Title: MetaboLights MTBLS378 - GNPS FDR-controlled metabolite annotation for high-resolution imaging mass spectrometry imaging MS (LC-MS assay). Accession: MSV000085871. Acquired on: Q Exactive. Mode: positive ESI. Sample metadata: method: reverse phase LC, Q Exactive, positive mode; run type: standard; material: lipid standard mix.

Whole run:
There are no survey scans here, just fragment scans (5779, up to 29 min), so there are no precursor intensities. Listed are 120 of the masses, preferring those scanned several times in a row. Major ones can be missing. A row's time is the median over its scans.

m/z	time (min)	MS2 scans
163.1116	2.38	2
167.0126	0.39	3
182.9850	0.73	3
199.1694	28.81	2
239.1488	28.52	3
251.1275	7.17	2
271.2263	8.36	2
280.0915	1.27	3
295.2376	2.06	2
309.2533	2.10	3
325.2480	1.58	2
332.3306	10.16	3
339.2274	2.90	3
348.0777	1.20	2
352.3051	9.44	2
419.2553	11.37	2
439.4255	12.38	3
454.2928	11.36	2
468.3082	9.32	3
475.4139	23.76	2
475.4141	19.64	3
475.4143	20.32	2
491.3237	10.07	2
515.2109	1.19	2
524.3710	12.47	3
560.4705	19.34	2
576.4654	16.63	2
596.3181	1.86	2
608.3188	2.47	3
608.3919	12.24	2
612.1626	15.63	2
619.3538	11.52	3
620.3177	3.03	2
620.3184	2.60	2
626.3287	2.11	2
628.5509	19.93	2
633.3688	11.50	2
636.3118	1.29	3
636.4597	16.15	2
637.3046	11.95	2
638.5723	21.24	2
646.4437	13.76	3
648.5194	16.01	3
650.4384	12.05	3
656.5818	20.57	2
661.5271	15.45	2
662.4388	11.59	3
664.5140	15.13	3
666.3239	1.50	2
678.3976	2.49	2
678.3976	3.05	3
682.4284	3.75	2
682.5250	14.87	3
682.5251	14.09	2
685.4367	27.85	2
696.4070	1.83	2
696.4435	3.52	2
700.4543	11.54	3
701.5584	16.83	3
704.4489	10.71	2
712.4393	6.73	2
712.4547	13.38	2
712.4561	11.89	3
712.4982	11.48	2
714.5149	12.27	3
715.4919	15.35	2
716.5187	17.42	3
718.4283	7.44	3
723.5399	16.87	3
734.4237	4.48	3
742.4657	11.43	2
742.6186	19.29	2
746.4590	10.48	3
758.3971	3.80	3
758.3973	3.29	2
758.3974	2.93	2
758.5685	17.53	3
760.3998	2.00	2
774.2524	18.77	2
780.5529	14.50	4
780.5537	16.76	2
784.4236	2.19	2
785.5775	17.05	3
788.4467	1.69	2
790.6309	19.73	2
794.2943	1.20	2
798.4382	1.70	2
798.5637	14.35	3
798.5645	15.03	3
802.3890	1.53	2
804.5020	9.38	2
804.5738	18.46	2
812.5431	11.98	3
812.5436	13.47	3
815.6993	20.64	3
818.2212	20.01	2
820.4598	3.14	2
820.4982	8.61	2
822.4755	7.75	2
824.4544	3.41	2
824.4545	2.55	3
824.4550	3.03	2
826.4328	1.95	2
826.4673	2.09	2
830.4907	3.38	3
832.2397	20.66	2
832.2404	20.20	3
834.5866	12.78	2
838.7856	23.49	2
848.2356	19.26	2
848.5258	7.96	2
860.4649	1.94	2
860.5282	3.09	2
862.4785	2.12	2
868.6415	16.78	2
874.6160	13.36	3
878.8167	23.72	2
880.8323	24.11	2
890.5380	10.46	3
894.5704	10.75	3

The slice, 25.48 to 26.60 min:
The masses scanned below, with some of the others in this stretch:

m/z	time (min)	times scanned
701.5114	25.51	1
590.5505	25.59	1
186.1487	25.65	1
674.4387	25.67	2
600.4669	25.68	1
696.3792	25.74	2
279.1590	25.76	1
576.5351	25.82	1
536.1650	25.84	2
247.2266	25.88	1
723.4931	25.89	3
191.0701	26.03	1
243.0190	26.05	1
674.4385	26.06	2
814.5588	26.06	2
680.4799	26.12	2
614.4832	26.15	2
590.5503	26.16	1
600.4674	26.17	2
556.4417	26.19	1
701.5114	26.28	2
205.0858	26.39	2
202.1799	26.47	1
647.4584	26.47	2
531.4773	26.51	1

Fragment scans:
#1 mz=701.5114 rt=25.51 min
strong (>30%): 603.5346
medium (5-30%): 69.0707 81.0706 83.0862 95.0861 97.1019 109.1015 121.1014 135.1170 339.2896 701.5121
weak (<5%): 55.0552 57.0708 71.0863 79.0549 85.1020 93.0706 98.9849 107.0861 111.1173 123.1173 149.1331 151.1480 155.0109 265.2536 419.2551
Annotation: The ion is C39H74O8P+.

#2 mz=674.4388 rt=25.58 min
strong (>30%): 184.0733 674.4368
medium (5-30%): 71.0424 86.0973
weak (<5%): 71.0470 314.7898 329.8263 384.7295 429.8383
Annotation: Low-mass fragments fit 86.0973 C5H12N+. Ranked ion formulas (unconfirmed): C35H65NO9P+ 0.24.

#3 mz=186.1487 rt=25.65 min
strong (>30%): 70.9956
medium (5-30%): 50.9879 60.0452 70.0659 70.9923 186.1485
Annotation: Likely formula C10H19NO2 ([M+H]+, ion C10H20NO2+). Some main peaks are unassigned, so the spectrum may be mixed.

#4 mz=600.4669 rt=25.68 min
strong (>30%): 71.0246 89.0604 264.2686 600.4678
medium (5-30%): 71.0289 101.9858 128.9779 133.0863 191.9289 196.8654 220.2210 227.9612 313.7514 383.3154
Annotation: The ion is C30H66NO10+.

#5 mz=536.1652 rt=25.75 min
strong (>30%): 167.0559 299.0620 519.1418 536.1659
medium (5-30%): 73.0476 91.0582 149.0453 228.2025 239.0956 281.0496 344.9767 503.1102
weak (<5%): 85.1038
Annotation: Reads as siloxane background ion. (p = 0.95)

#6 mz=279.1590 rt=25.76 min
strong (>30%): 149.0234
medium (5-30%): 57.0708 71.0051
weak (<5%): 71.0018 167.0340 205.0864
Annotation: Tentatively Dibutyl phthalate, CCCCOC(=O)c1ccccc1C(=O)OCCCC or a related isomer (C16H22O4, [M+H]+). (p = 0.55).
Peak formulas, by exact mass: 57.0708 C4H9+ | 149.0234 C8H5O3+

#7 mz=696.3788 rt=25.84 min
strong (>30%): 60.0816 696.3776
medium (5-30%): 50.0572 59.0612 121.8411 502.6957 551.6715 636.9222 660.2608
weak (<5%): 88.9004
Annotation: Low-mass fragments fit 60.0816 C3H10N+, 59.0612 C2H7N2+.

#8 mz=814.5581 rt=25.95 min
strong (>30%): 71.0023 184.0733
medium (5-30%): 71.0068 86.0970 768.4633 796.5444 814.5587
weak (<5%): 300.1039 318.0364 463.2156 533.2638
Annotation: Ion formula probably C44H81NO10P+. (p = 0.88). Likely class: Glycerophospholipids.
Peak formulas, by exact mass: 86.0970 C5H12N+ | 814.5587 precursor
Possible structures (probability): p-isopgf2-pc, CCCCCCCCCCCCCCCC(=O)OCC(COP(=O)([O-])OCC[N+](C)(C)C)OC(=O)CCCC=CCC1C(O)CC(O)C1C=CC(O)CCCCC as [M+H-H2O]+, p=0.20 | CCCCCCCCCCCCCCC=COCC(COP(=O)([O-])OCC[N+](C)(C)C)OC(=O)CCCC=CCC1C(O)CC(=O)C1C=CC(O)CCCCC as [M+H]+, p=0.05 | CCCCCCCCCCCCCCC=COCC(COP(=O)([O-])OCC[N+](C)(C)C)OC(=O)CCCC=CCC1C(=O)CC(O)C1C=CC(O)CCCCC as [M+H]+, p=0.04 | not listed, p=0.71

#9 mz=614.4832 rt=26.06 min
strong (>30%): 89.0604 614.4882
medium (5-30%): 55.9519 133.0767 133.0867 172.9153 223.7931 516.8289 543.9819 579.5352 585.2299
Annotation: Likely formula C31H64O10 ([M+NH4]+, ion C31H68NO10+). (p = 0.74).
Peak formulas, by exact mass: 89.0604 C4H9O2+ | 133.0867 C6H13O3+ | 614.4882 precursor
Possible structures for C31H64O10 [M+NH4]+ (probability): CCCCCCCCCCCCCOCCOCCOCCOCCOCCOCCOCCOCCOCCO, p=0.27 | CCCCCCCOCCOCCOCCOCCOCCOCCOCCOCCOCCOCCCCCC, p=0.04 | not listed, p=0.69

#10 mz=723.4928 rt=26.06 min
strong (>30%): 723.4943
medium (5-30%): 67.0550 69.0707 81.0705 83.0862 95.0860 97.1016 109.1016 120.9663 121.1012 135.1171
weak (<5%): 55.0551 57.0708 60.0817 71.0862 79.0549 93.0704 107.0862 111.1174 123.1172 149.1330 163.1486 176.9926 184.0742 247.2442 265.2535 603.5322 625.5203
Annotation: Ion formula probably C39H73NaO8P+. (p = 0.81).
Peak formulas, by exact mass: 55.0551 C4H7+ | 57.0708 C4H9+ | 67.0550 C5H7+ | 69.0707 C5H9+ | 71.0862 C5H11+ | 79.0549 C6H7+ | 81.0705 C6H9+ | 83.0862 C6H11+ | 93.0704 C7H9+ | 95.0860 C7H11+ | 97.1016 C7H13+ | 107.0862 C8H11+ | 109.1016 C8H13+ | 111.1174 C8H15+ | 121.1012 C9H13+ | 123.1172 C9H15+ | 135.1171 C10H15+ | 149.1330 C11H17+ | 176.9926 C3H7NaO5P+ | 265.2535 C18H33O+ | 625.5203 C39H70NaO4+ | 723.4943 precursor

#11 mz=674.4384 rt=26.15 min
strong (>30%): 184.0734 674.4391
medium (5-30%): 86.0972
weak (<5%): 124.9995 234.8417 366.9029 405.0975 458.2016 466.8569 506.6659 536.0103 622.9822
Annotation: Ion formula probably C35H65NO9P+. This scan alone may not settle the call. (p = 0.79).
Peak formulas, by exact mass: 86.0972 C5H12N+ | 674.4391 precursor

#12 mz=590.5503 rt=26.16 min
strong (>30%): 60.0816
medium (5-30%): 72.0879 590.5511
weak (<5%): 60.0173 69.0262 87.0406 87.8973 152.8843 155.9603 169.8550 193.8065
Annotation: Low-mass fragments fit 60.0816 C3H10N+. Ranked ion formulas (unconfirmed): C38H72NO3+ 0.58. Top candidate: [M+H]+ of C38H71NO3.

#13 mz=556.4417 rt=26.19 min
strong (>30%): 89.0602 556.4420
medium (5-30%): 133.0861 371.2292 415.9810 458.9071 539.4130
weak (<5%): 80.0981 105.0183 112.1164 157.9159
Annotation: Tentatively Octaethylene glycol monododecyl ether, CCCCCCCCCCCCOCCOCCOCCOCCOCCOCCOCCOCCO or a related isomer (C28H58O9, [M+NH4]+). (p = 0.52).
Peak formulas, by exact mass: 89.0602 C4H9O2+ | 105.0183 C3H5O4+ | 133.0861 C6H13O3+ | 371.2292 C16H35O9+ | 556.4420 precursor
Possible structures for C28H58O9 [M+NH4]+ (probability): Octaethylene glycol monododecyl ether, CCCCCCCCCCCCOCCOCCOCCOCCOCCOCCOCCOCCO, p=0.40 | not listed, p=0.60

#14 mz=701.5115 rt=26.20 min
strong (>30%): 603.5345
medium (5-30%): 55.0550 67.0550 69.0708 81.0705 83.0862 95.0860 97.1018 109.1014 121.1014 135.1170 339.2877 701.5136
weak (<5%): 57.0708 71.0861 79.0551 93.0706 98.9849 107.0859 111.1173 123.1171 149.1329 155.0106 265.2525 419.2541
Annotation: The ion is C39H74O8P+.

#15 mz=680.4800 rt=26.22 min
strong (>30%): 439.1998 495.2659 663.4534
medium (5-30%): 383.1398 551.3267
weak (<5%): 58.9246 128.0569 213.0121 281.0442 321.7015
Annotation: The ion is C42H67NO4P+. Another ion of the same compound would help confirm this.

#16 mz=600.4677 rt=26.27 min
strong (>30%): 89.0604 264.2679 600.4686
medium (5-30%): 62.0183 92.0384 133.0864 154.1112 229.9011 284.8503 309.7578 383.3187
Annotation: Ion formula probably C30H66NO10+. This scan alone may not settle the call.

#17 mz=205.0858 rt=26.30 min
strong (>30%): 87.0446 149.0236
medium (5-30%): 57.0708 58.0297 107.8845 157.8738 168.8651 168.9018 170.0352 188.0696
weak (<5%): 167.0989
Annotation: Likely Monobutyl phthalate, CCCCOC(=O)c1ccccc1C(=O)O or a close isomer (C12H14O4, [M+H-H2O]+). (p = 0.80).
Peak formulas, by exact mass: 57.0708 C4H9+ | 87.0446 C4H7O2+ | 149.0236 C8H5O3+
Possible structures for C12H14O4 [M+H-H2O]+ (probability): Monobutyl phthalate, CCCCOC(=O)c1ccccc1C(=O)O, p=0.40 | not listed, p=0.60

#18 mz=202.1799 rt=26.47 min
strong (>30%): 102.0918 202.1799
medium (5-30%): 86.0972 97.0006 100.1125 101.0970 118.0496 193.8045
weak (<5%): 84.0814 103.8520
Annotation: The ion is C11H24NO2+. (p = 1.00).
Peak formulas, by exact mass: 84.0814 C5H10N+ | 86.0972 C5H12N+ | 100.1125 C6H14N+ | 101.0970 C6H13O+ | 102.0918 C5H12NO+ | 202.1799 precursor
Possible structures for C11H20O2 [M+NH4]+ (probability): Cyclohexyl isovalerate, CC(C)CC(=O)OC1CCCCC1, p=0.27 | not listed, p=0.73

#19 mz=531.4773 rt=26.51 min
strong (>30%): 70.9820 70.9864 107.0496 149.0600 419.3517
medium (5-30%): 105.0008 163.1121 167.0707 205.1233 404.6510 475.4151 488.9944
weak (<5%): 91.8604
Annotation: Likely Irganox 1076, CCCCCCCCCCCCCCCCCCOC(=O)CCc1cc(C(C)(C)C)c(O)c(C(C)(C)C)c1 or a close isomer (C35H62O3, [M+H]+). (p = 0.85). Likely class: Fatty Acyls.
Peak formulas, by exact mass: 107.0496 C7H7O+ | 149.0600 C9H9O2+ | 163.1121 C11H15O+ | 167.0707 C9H11O3+ | 205.1233 C13H17O2+ | 475.4151 C31H55O3+
Possible structures for C35H62O3 [M+H]+ (probability): Irganox 1076, CCCCCCCCCCCCCCCCCCOC(=O)CCc1cc(C(C)(C)C)c(O)c(C(C)(C)C)c1, p=0.36 | not listed, p=0.64

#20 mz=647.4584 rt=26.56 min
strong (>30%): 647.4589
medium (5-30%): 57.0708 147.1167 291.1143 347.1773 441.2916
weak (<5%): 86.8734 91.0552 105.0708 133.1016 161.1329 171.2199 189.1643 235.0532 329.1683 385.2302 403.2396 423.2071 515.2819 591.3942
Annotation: Likely formula C42H63O3P ([M+H]+, ion C42H64O3P+). (p = 0.95).
Peak formulas, by exact mass: 57.0708 C4H9+ | 133.1016 C10H13+ | 147.1167 C11H15+ | 161.1329 C12H17+ | 189.1643 C14H21+ | 235.0532 C12H12O3P+ | 347.1773 C20H28O3P+ | 647.4589 precursor

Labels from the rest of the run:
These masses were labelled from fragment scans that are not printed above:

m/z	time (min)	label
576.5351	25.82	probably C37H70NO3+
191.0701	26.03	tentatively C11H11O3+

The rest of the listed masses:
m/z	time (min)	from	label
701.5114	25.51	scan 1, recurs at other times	probably C39H74O8P+ (perhaps background, or a peak's tail)
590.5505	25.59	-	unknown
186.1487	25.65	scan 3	probably C10H19NO2 [M+H]+ (the spectrum may be mixed)
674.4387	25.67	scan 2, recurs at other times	unknown (perhaps background, or a peak's tail)
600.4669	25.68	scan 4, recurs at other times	probably C30H66NO10+ (perhaps background, or a peak's tail)
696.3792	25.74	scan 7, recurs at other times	unknown (perhaps background, or a peak's tail)
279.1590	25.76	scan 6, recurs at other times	tentatively Dibutyl phthalate or an isomer, C16H22O4 [M+H]+, usually a lab contaminant (perhaps background, or a peak's tail)
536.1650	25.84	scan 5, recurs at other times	probably a siloxane background ion (perhaps background, or a peak's tail)
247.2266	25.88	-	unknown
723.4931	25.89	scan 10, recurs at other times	tentatively C39H73NaO8P+ (perhaps background, or a peak's tail)
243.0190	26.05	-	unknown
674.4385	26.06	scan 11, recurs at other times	tentatively C35H65NO9P+ (perhaps background, or a peak's tail)
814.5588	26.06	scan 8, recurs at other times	tentatively C44H81NO10P+ (perhaps background, or a peak's tail)
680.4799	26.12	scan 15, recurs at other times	probably C42H67NO4P+ (perhaps background, or a peak's tail)
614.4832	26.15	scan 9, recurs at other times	probably C31H64O10 [M+NH4]+ (perhaps background, or a peak's tail)
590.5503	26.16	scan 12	unknown
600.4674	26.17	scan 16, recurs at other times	tentatively C30H66NO10+ (perhaps background, or a peak's tail)
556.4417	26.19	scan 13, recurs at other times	tentatively Octaethylene glycol monododecyl ether or an isomer, C28H58O9 [M+NH4]+, usually a lab contaminant (perhaps background, or a peak's tail)
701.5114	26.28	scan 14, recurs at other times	probably C39H74O8P+ (perhaps background, or a peak's tail)
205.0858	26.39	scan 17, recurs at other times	likely Monobutyl phthalate or an isomer, C12H14O4 [M+H-H2O]+, usually a lab contaminant (perhaps background, or a peak's tail)
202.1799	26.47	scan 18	C11H24NO2+
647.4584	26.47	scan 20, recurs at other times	probably C42H63O3P [M+H]+ (perhaps background, or a peak's tail)
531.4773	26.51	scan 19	likely Irganox 1076 or an isomer, C35H62O3 [M+H]+, usually a lab contaminant